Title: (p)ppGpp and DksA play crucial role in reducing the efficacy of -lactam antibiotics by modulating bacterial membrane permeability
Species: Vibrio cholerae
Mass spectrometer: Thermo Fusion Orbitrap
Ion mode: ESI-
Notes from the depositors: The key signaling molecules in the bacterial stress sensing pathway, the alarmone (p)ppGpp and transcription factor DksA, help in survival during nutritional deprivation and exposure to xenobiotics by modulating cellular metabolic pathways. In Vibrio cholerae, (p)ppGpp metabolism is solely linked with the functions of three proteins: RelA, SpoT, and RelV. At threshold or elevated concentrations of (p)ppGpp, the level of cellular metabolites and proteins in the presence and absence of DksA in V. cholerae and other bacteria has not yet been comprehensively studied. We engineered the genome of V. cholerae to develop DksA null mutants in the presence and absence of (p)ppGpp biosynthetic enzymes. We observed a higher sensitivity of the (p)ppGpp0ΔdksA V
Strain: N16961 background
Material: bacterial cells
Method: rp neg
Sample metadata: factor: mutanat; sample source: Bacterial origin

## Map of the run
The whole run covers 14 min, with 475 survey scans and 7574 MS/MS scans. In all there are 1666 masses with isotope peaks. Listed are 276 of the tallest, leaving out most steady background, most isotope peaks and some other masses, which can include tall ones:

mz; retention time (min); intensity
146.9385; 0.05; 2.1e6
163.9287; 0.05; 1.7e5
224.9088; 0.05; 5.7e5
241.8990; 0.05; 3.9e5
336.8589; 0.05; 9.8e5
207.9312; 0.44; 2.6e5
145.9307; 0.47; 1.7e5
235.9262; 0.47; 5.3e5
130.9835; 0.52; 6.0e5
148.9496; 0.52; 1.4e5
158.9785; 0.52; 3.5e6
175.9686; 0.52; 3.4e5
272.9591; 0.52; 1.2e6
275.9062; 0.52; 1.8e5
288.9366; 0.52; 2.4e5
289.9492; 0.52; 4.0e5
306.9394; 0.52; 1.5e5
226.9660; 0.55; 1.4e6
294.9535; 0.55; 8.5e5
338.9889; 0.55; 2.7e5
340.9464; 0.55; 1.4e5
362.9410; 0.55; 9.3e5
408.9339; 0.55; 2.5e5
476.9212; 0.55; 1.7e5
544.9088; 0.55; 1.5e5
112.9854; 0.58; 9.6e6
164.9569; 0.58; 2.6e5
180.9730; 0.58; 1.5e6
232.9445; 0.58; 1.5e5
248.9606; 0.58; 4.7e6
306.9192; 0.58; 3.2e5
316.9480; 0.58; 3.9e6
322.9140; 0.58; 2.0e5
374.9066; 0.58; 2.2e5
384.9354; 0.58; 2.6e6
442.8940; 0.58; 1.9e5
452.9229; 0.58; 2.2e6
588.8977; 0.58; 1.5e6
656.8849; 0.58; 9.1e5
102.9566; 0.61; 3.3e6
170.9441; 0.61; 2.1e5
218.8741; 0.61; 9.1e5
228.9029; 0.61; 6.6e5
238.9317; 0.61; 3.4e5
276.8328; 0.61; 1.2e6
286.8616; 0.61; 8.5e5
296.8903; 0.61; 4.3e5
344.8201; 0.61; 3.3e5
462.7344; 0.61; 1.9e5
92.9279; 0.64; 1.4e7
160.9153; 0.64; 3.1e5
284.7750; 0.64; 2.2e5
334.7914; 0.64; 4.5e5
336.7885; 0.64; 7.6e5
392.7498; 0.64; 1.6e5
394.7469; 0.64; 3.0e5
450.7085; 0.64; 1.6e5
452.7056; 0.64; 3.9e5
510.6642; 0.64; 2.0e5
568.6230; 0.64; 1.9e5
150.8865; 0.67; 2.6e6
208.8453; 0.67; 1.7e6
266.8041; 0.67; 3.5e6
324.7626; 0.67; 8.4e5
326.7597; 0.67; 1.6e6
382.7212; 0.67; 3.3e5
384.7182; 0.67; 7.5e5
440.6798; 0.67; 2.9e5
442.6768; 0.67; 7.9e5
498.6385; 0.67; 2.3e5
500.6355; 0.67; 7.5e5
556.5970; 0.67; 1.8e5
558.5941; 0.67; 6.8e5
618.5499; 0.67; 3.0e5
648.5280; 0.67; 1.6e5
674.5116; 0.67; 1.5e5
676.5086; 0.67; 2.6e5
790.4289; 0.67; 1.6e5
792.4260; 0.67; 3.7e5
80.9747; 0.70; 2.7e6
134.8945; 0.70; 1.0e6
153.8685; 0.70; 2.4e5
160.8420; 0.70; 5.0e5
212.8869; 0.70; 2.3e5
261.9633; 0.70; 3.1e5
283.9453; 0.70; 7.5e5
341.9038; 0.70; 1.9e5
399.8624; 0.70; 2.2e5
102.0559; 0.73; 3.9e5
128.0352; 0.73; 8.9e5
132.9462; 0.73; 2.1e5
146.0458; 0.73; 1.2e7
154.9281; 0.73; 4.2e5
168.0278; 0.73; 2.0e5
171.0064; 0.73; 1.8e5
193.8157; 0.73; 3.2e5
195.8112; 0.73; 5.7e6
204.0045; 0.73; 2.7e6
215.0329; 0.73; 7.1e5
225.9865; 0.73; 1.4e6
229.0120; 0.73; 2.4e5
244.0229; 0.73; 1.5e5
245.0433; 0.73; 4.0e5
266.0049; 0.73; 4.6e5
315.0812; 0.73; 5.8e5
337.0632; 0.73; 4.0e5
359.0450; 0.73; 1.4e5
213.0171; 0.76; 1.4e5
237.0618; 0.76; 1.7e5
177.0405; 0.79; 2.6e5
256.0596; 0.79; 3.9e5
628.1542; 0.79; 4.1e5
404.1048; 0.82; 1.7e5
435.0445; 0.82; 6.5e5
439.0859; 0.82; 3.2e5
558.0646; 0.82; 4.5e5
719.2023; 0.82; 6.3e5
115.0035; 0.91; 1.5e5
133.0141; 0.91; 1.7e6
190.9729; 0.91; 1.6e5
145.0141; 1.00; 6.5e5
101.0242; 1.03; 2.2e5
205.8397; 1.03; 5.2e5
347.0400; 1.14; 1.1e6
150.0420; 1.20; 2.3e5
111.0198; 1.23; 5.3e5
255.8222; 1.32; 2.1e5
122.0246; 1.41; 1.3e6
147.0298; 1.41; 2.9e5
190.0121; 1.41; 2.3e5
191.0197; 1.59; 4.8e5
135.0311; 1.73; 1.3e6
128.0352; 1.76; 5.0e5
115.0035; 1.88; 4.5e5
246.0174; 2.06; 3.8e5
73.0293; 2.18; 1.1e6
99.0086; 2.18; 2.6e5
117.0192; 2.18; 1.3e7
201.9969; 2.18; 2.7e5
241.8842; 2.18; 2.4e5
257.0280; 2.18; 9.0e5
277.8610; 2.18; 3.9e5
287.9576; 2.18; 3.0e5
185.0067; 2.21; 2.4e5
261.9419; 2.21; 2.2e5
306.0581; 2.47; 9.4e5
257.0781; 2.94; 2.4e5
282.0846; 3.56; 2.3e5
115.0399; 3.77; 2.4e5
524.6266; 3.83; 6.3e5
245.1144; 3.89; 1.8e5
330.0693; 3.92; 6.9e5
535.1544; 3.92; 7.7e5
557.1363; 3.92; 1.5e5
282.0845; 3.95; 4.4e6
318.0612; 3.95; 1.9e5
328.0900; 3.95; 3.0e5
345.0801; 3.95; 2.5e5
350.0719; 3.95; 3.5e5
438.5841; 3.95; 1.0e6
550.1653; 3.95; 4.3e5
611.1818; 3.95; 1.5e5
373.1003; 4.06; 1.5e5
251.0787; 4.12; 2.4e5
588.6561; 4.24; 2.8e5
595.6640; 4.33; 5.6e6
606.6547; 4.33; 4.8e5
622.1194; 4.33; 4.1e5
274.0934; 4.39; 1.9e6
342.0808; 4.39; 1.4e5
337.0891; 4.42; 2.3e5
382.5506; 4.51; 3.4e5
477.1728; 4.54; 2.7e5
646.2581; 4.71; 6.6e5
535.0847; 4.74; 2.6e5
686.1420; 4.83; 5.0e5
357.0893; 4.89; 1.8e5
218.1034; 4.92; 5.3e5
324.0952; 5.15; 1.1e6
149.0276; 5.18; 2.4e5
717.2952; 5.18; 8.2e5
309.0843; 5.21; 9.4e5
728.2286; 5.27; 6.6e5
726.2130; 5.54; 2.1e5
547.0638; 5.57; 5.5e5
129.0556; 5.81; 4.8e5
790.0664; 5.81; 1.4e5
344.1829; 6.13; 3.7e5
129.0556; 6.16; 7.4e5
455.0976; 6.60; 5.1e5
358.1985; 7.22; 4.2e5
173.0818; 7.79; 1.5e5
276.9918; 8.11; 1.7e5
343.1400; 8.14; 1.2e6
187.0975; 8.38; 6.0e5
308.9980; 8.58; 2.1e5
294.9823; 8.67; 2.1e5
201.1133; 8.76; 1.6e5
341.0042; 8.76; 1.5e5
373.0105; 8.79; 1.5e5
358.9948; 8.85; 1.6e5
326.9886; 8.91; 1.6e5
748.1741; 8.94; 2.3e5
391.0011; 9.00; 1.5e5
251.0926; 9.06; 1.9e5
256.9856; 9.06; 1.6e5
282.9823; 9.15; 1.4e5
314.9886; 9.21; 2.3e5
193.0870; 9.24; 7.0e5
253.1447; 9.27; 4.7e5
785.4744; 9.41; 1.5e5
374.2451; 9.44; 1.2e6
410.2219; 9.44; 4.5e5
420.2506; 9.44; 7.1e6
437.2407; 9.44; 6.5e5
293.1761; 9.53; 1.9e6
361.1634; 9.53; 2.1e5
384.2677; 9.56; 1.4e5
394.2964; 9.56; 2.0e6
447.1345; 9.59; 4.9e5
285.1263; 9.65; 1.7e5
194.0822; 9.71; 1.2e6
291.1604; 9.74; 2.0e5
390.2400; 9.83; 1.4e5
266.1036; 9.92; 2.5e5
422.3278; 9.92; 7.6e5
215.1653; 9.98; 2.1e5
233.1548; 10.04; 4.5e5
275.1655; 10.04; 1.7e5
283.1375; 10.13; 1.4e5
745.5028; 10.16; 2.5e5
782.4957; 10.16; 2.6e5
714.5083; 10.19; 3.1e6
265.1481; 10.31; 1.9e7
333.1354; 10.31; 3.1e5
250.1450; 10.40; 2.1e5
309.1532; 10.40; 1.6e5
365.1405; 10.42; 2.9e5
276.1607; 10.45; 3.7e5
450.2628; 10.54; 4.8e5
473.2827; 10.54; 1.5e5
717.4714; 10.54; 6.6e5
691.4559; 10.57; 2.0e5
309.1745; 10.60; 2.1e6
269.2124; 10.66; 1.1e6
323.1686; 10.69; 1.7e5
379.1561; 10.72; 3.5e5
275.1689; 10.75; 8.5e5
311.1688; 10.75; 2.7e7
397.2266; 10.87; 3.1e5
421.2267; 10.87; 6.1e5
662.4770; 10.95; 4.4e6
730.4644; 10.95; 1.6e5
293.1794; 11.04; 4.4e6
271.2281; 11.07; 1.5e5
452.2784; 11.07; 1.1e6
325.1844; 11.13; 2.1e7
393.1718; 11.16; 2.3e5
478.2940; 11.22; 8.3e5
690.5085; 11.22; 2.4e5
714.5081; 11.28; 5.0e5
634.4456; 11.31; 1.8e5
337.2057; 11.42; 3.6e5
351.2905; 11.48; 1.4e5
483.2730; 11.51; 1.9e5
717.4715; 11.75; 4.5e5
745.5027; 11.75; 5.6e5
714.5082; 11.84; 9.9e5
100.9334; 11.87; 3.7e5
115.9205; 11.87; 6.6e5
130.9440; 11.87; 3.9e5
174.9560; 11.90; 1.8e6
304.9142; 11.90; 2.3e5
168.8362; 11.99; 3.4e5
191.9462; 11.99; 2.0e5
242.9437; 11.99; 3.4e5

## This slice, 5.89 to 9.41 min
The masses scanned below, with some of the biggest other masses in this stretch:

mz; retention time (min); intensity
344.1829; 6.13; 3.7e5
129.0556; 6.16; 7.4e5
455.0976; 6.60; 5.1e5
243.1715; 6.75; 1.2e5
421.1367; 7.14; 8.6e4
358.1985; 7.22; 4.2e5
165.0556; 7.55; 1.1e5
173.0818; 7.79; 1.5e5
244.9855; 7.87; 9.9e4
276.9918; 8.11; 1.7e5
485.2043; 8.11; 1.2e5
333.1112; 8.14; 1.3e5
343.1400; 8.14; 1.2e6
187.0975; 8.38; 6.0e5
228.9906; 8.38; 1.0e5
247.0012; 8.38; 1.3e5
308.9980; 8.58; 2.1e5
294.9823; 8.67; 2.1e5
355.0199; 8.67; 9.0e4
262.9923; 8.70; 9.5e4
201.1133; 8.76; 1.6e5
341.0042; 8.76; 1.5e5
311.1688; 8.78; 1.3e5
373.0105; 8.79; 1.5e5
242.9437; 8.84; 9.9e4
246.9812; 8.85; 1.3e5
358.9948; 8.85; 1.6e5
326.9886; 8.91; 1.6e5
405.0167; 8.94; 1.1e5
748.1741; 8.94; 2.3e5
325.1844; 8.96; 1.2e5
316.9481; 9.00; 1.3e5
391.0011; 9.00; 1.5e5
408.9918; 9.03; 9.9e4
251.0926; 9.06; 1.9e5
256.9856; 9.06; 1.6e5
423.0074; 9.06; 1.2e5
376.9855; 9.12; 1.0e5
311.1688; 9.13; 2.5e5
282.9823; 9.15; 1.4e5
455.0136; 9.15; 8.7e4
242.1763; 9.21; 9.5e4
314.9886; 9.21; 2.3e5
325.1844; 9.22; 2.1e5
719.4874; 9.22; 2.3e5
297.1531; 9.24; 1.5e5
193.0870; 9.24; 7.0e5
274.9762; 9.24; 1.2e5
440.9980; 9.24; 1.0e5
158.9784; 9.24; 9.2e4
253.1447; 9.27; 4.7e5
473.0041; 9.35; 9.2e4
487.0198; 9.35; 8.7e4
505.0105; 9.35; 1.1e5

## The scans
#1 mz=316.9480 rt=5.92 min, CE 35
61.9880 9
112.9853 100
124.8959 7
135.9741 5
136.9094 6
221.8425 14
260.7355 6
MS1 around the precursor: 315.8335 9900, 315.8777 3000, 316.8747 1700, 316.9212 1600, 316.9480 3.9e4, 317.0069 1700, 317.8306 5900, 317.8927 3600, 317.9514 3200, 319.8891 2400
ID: Reads as inorganic or metal-containing ion.

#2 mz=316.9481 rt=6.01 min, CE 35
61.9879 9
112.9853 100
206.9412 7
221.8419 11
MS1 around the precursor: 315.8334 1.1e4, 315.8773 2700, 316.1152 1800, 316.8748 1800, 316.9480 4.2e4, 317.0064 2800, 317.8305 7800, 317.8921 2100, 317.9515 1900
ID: Reads as inorganic or metal-containing ion.

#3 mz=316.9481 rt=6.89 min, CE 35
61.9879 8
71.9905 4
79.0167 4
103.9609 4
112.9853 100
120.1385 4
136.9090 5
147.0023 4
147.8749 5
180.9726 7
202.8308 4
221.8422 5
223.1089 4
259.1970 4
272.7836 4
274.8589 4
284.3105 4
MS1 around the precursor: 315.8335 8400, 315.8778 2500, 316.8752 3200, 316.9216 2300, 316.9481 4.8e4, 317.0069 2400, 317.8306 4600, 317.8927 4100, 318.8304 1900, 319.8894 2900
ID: Reads as inorganic or metal-containing ion.

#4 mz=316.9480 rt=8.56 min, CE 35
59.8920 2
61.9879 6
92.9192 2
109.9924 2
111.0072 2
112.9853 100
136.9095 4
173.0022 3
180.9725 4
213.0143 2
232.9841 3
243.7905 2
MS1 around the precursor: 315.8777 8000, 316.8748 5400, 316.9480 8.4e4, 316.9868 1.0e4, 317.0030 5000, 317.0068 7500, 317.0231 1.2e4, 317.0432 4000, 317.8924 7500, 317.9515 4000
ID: Reads as inorganic or metal-containing ion.

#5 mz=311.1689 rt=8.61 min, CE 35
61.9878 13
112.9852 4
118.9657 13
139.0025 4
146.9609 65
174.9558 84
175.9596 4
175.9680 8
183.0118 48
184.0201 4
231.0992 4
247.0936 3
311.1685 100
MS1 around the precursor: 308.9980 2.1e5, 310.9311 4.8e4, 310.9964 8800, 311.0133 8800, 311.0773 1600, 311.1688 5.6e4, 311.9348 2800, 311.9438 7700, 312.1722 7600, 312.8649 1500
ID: Best ion formula, uncertain: C17H27O3S-. The call may need more than this one scan. Some main peaks are unassigned, so the spectrum may be mixed. The spectrum may be mixed.

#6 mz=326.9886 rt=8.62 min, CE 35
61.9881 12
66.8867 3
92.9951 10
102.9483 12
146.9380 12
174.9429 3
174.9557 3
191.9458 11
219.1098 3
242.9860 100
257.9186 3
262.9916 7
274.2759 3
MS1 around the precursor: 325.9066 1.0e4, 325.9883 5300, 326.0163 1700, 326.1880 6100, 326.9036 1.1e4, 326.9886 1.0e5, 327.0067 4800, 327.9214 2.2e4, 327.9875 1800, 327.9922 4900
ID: Reads as inorganic or metal-containing ion.

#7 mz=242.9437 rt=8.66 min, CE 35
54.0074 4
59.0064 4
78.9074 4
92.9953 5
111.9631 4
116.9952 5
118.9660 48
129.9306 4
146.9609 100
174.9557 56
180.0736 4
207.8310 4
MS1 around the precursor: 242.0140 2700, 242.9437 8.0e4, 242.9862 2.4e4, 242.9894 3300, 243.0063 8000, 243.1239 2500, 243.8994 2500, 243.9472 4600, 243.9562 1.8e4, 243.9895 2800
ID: Reads as inorganic or metal-containing ion. This scan alone may not settle the call.

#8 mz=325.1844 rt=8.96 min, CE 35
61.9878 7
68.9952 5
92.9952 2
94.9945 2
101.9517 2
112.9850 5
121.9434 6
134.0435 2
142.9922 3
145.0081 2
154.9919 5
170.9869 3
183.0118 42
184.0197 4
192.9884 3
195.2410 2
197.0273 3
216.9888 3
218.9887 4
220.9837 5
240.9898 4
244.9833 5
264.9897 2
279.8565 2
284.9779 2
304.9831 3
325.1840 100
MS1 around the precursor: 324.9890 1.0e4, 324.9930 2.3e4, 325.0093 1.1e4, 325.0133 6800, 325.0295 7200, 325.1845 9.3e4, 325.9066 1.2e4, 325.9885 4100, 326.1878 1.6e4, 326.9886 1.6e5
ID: Composition C18H29O3S-; not identified further.
Peaks:
  325.1840 C18H29O3S- precursor
  197.0273 C9H9O3S-
  183.0118 C8H7O3S-

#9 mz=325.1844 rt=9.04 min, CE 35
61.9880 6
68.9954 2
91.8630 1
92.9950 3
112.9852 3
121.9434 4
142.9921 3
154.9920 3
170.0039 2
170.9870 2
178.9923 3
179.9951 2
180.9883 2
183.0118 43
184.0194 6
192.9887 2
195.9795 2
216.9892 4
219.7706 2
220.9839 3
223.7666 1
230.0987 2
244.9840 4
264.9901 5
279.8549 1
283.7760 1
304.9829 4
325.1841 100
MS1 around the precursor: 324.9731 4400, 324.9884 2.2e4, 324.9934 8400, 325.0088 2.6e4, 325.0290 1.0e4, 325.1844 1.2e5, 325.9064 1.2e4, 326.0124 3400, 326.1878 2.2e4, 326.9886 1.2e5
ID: Composition C18H29O3S-; not identified further. Likely class: Benzene and substituted derivatives.
Peaks:
  325.1841 C18H29O3S- precursor
  184.0194 C8H8O3S-•
  183.0118 C8H7O3S-

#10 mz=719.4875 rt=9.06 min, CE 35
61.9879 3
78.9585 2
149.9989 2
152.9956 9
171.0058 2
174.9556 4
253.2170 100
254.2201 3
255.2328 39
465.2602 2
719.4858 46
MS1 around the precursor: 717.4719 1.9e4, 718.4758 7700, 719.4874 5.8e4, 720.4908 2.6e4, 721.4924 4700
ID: PG 16:0_16:1, C38H73O10P, [M-H]-; phosphatidylglycerol (or its isomer BMP) by its class-specific fragments.
Peaks:
  719.4858 C38H72O10P- precursor
  255.2328 C16H31O2-
  253.2170 C16H29O2-
  152.9956 C3H6O5P-

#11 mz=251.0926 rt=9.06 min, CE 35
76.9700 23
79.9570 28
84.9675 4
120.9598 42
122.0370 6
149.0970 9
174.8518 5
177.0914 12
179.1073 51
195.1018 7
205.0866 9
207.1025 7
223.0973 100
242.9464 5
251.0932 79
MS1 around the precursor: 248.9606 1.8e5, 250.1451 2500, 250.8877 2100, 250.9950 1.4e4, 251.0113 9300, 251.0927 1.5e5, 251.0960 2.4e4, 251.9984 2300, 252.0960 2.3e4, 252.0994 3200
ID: Composition C13H15O5-; not identified further.
Peaks:
  251.0932 C13H15O5- precursor
  223.0973 C12H15O4- (CO lost)
  207.1025 C12H15O3- (CO2 lost)
  205.0866 C12H13O3- (CH2O2 lost)
  195.1018 C11H15O3- (C2O2 lost)
  179.1073 C11H15O2- (C2O3 lost)
  177.0914 C11H13O2- (C2H2O3 lost)
  149.0970 C10H13O-

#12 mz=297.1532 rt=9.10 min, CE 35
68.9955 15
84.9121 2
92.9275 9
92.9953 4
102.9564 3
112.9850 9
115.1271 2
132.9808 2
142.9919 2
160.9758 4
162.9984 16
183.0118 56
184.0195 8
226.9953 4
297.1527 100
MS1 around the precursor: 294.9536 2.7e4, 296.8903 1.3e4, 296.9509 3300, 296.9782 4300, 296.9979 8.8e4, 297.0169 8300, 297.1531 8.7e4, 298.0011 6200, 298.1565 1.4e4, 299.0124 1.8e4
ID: Likely formula C16H26O3S ([M-H]-, ion C16H25O3S-).
Peaks:
  297.1527 C16H25O3S- precursor
  184.0195 C8H8O3S-•
  183.0118 C8H7O3S-

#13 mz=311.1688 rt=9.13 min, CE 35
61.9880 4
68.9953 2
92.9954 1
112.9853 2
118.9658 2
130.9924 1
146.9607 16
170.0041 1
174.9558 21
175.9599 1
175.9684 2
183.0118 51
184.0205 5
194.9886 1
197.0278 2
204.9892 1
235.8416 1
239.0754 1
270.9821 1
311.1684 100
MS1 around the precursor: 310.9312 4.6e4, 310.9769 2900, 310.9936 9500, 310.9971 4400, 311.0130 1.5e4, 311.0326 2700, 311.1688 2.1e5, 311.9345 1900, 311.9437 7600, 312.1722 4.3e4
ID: Likely formula C17H28O3S ([M-H]-, ion C17H27O3S-). Likely class: Benzene and substituted derivatives.
Chance of each structure for C17H28O3S [M-H]-:
  0.12 4-undecan-3-ylbenzenesulfonic acid, CCCCCCCCC(CC)c1ccc(S(=O)(=O)O)cc1
  0.11 4-undecan-6-ylbenzenesulfonic acid, CCCCCC(CCCCC)c1ccc(S(=O)(=O)O)cc1
  0.06 4-undecan-2-ylbenzenesulfonic acid, CCCCCCCCCC(C)c1ccc(S(=O)(=O)O)cc1
  0.05 C11-LAS, CCCCCCC(CCCC)c1ccc(S(=O)(=O)O)cc1
  0.66 none of these
Peaks:
  311.1684 C17H27O3S- precursor
  184.0205 C8H8O3S-•
  183.0118 C8H7O3S-

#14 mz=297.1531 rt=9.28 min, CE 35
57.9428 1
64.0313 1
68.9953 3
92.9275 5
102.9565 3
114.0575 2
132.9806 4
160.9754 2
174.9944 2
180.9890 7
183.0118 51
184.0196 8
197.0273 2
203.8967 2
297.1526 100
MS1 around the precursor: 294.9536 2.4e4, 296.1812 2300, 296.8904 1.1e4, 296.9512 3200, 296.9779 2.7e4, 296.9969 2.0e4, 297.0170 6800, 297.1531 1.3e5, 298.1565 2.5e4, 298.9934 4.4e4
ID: Likely formula C16H26O3S ([M-H]-, ion C16H25O3S-). Likely class: Benzene and substituted derivatives. This scan alone may not settle the call.
Peaks:
  297.1526 C16H25O3S- precursor
  197.0273 C9H9O3S-
  184.0196 C8H8O3S-•
  183.0118 C8H7O3S-

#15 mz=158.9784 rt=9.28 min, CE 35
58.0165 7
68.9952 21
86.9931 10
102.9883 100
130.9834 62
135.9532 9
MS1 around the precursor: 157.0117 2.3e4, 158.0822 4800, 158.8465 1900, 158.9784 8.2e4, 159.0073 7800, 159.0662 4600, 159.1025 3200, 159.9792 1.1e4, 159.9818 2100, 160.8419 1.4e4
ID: Reads as magnesium adduct ion (MgC3H3O6-).

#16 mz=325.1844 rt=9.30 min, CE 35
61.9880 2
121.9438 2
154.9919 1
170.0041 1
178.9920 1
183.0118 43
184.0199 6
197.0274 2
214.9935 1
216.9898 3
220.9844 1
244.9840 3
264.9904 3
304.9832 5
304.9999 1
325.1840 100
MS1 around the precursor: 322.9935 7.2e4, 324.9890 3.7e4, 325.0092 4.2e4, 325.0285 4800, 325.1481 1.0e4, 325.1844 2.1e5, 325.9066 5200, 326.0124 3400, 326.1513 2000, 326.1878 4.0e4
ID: [M-H]- of C18H30O3S; a weak lead is 4-dodecan-6-ylbenzenesulfonic acid, CCCCCCC(CCCCC)c1ccc(S(=O)(=O)O)cc1 or something close to it. Likely class: Benzene and substituted derivatives. This scan alone may not settle the call.
Peaks:
  325.1840 C18H29O3S- precursor
  184.0199 C8H8O3S-•
  183.0118 C8H7O3S-

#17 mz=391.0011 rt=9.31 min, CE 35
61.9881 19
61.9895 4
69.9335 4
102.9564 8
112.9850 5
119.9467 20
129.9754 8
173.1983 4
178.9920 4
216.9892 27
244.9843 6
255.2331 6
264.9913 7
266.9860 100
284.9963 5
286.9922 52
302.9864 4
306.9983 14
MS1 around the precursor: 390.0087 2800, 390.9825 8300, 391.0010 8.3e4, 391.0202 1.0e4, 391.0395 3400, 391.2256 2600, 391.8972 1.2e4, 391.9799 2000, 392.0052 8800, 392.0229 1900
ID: Reads as inorganic or metal-containing ion. This scan alone may not settle the call.

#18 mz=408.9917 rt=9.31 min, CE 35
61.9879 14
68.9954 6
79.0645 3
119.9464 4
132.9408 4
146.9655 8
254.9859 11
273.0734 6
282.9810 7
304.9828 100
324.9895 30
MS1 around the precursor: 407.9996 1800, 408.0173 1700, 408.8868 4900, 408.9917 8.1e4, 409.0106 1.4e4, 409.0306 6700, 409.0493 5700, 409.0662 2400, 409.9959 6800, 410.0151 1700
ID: Reads as inorganic or metal-containing ion.

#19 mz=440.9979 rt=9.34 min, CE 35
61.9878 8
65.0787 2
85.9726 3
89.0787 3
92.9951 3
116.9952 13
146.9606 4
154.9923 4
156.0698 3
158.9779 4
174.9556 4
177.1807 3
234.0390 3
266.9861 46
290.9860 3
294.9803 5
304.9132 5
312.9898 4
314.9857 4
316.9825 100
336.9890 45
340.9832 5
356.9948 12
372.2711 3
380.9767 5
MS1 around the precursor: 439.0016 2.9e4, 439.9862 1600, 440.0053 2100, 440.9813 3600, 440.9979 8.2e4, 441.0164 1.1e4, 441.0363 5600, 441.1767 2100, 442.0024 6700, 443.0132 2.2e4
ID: Reads as inorganic or metal-containing ion.

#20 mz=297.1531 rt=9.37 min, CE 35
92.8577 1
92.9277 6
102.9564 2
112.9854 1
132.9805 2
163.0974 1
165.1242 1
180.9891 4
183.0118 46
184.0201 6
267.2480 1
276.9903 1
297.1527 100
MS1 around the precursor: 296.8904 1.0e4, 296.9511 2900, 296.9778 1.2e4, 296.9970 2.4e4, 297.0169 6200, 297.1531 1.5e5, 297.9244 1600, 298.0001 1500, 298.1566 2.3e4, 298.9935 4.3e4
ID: Best ion formula, uncertain: C16H25O3S-. This scan alone may not settle the call.
Chance of each structure for C16H26O3S [M-H]-:
  0.08 4-decan-3-ylbenzenesulfonic acid, CCCCCCCC(CC)c1ccc(S(=O)(=O)O)cc1
  0.03 C10-LAS, CCCCCCC(CCC)c1ccc(S(=O)(=O)O)cc1
  0.89 none of these
Peaks:
  297.1527 C16H25O3S- precursor
  184.0201 C8H8O3S-•
  183.0118 C8H7O3S-

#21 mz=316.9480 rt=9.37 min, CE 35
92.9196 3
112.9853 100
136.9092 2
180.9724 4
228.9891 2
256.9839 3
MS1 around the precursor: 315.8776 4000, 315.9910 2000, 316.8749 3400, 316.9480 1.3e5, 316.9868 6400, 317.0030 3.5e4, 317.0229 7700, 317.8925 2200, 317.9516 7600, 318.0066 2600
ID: Reads as inorganic or metal-containing ion.

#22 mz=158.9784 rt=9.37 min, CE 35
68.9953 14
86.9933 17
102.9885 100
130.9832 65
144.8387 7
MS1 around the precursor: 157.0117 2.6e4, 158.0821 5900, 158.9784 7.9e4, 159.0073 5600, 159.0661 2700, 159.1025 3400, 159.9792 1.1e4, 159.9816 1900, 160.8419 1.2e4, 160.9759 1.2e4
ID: Reads as magnesium adduct ion (MgC3H3O6-).

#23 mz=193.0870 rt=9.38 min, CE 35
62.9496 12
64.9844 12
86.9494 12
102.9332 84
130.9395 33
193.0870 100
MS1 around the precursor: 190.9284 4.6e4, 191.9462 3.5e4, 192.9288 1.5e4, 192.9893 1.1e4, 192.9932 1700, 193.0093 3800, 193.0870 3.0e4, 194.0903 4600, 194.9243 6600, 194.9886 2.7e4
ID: Best ion formula, uncertain: C11H13O3-. This scan alone may not settle the call. Some main peaks are unassigned, so the spectrum may be mixed. The spectrum may be mixed.

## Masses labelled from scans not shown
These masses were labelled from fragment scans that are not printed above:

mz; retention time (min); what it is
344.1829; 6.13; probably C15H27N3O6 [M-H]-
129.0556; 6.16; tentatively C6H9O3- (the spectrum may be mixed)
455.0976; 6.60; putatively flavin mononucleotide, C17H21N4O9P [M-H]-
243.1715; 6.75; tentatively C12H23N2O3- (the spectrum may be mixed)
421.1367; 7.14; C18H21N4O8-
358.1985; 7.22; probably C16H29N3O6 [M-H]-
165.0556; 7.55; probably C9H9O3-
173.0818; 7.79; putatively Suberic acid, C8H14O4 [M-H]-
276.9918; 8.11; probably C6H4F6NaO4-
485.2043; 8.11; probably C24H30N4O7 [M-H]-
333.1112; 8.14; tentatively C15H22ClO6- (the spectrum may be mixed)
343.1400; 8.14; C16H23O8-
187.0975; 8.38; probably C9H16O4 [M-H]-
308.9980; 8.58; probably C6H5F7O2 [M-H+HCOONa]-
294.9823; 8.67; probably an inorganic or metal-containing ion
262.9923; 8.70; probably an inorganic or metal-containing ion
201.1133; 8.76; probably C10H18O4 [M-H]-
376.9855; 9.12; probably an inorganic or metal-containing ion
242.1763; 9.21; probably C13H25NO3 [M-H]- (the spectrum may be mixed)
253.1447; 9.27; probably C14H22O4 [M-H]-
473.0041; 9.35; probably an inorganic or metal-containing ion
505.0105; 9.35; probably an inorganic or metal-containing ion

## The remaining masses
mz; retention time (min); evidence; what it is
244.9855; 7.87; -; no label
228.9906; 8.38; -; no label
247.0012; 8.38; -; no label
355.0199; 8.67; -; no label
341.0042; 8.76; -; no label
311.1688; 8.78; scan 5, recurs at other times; tentatively C17H27O3S- (the spectrum may be mixed) (perhaps background, or a peak's tail)
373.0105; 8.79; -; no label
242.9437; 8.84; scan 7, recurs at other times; probably an inorganic or metal-containing ion (perhaps background, or a peak's tail)
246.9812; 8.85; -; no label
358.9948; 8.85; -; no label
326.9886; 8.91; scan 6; probably an inorganic or metal-containing ion
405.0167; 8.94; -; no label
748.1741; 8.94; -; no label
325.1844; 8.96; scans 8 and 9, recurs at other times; C18H29O3S- (perhaps background, or a peak's tail)
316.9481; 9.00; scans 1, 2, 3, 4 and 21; probably an inorganic or metal-containing ion
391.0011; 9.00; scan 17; probably an inorganic or metal-containing ion
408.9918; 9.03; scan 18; probably an inorganic or metal-containing ion
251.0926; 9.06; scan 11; C13H15O5-
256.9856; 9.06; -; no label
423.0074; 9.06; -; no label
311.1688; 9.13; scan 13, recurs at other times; probably C17H28O3S [M-H]- (perhaps background, or a peak's tail)
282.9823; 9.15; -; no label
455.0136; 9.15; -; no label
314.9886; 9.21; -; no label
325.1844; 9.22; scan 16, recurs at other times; tentatively 4-dodecan-6-ylbenzenesulfonic acid or an isomer, C18H30O3S [M-H]-, usually a lab contaminant (perhaps background, or a peak's tail)
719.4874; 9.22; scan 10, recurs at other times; PG 16:0_16:1 or its isomer BMP, C38H73O10P [M-H]- (perhaps background, or a peak's tail)
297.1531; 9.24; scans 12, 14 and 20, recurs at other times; probably C16H26O3S [M-H]- (perhaps background, or a peak's tail)
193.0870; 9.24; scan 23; tentatively C11H13O3- (the spectrum may be mixed)
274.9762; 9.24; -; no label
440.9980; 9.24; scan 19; probably an inorganic or metal-containing ion
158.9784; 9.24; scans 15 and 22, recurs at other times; probably a magnesium adduct ion (perhaps background, or a peak's tail)
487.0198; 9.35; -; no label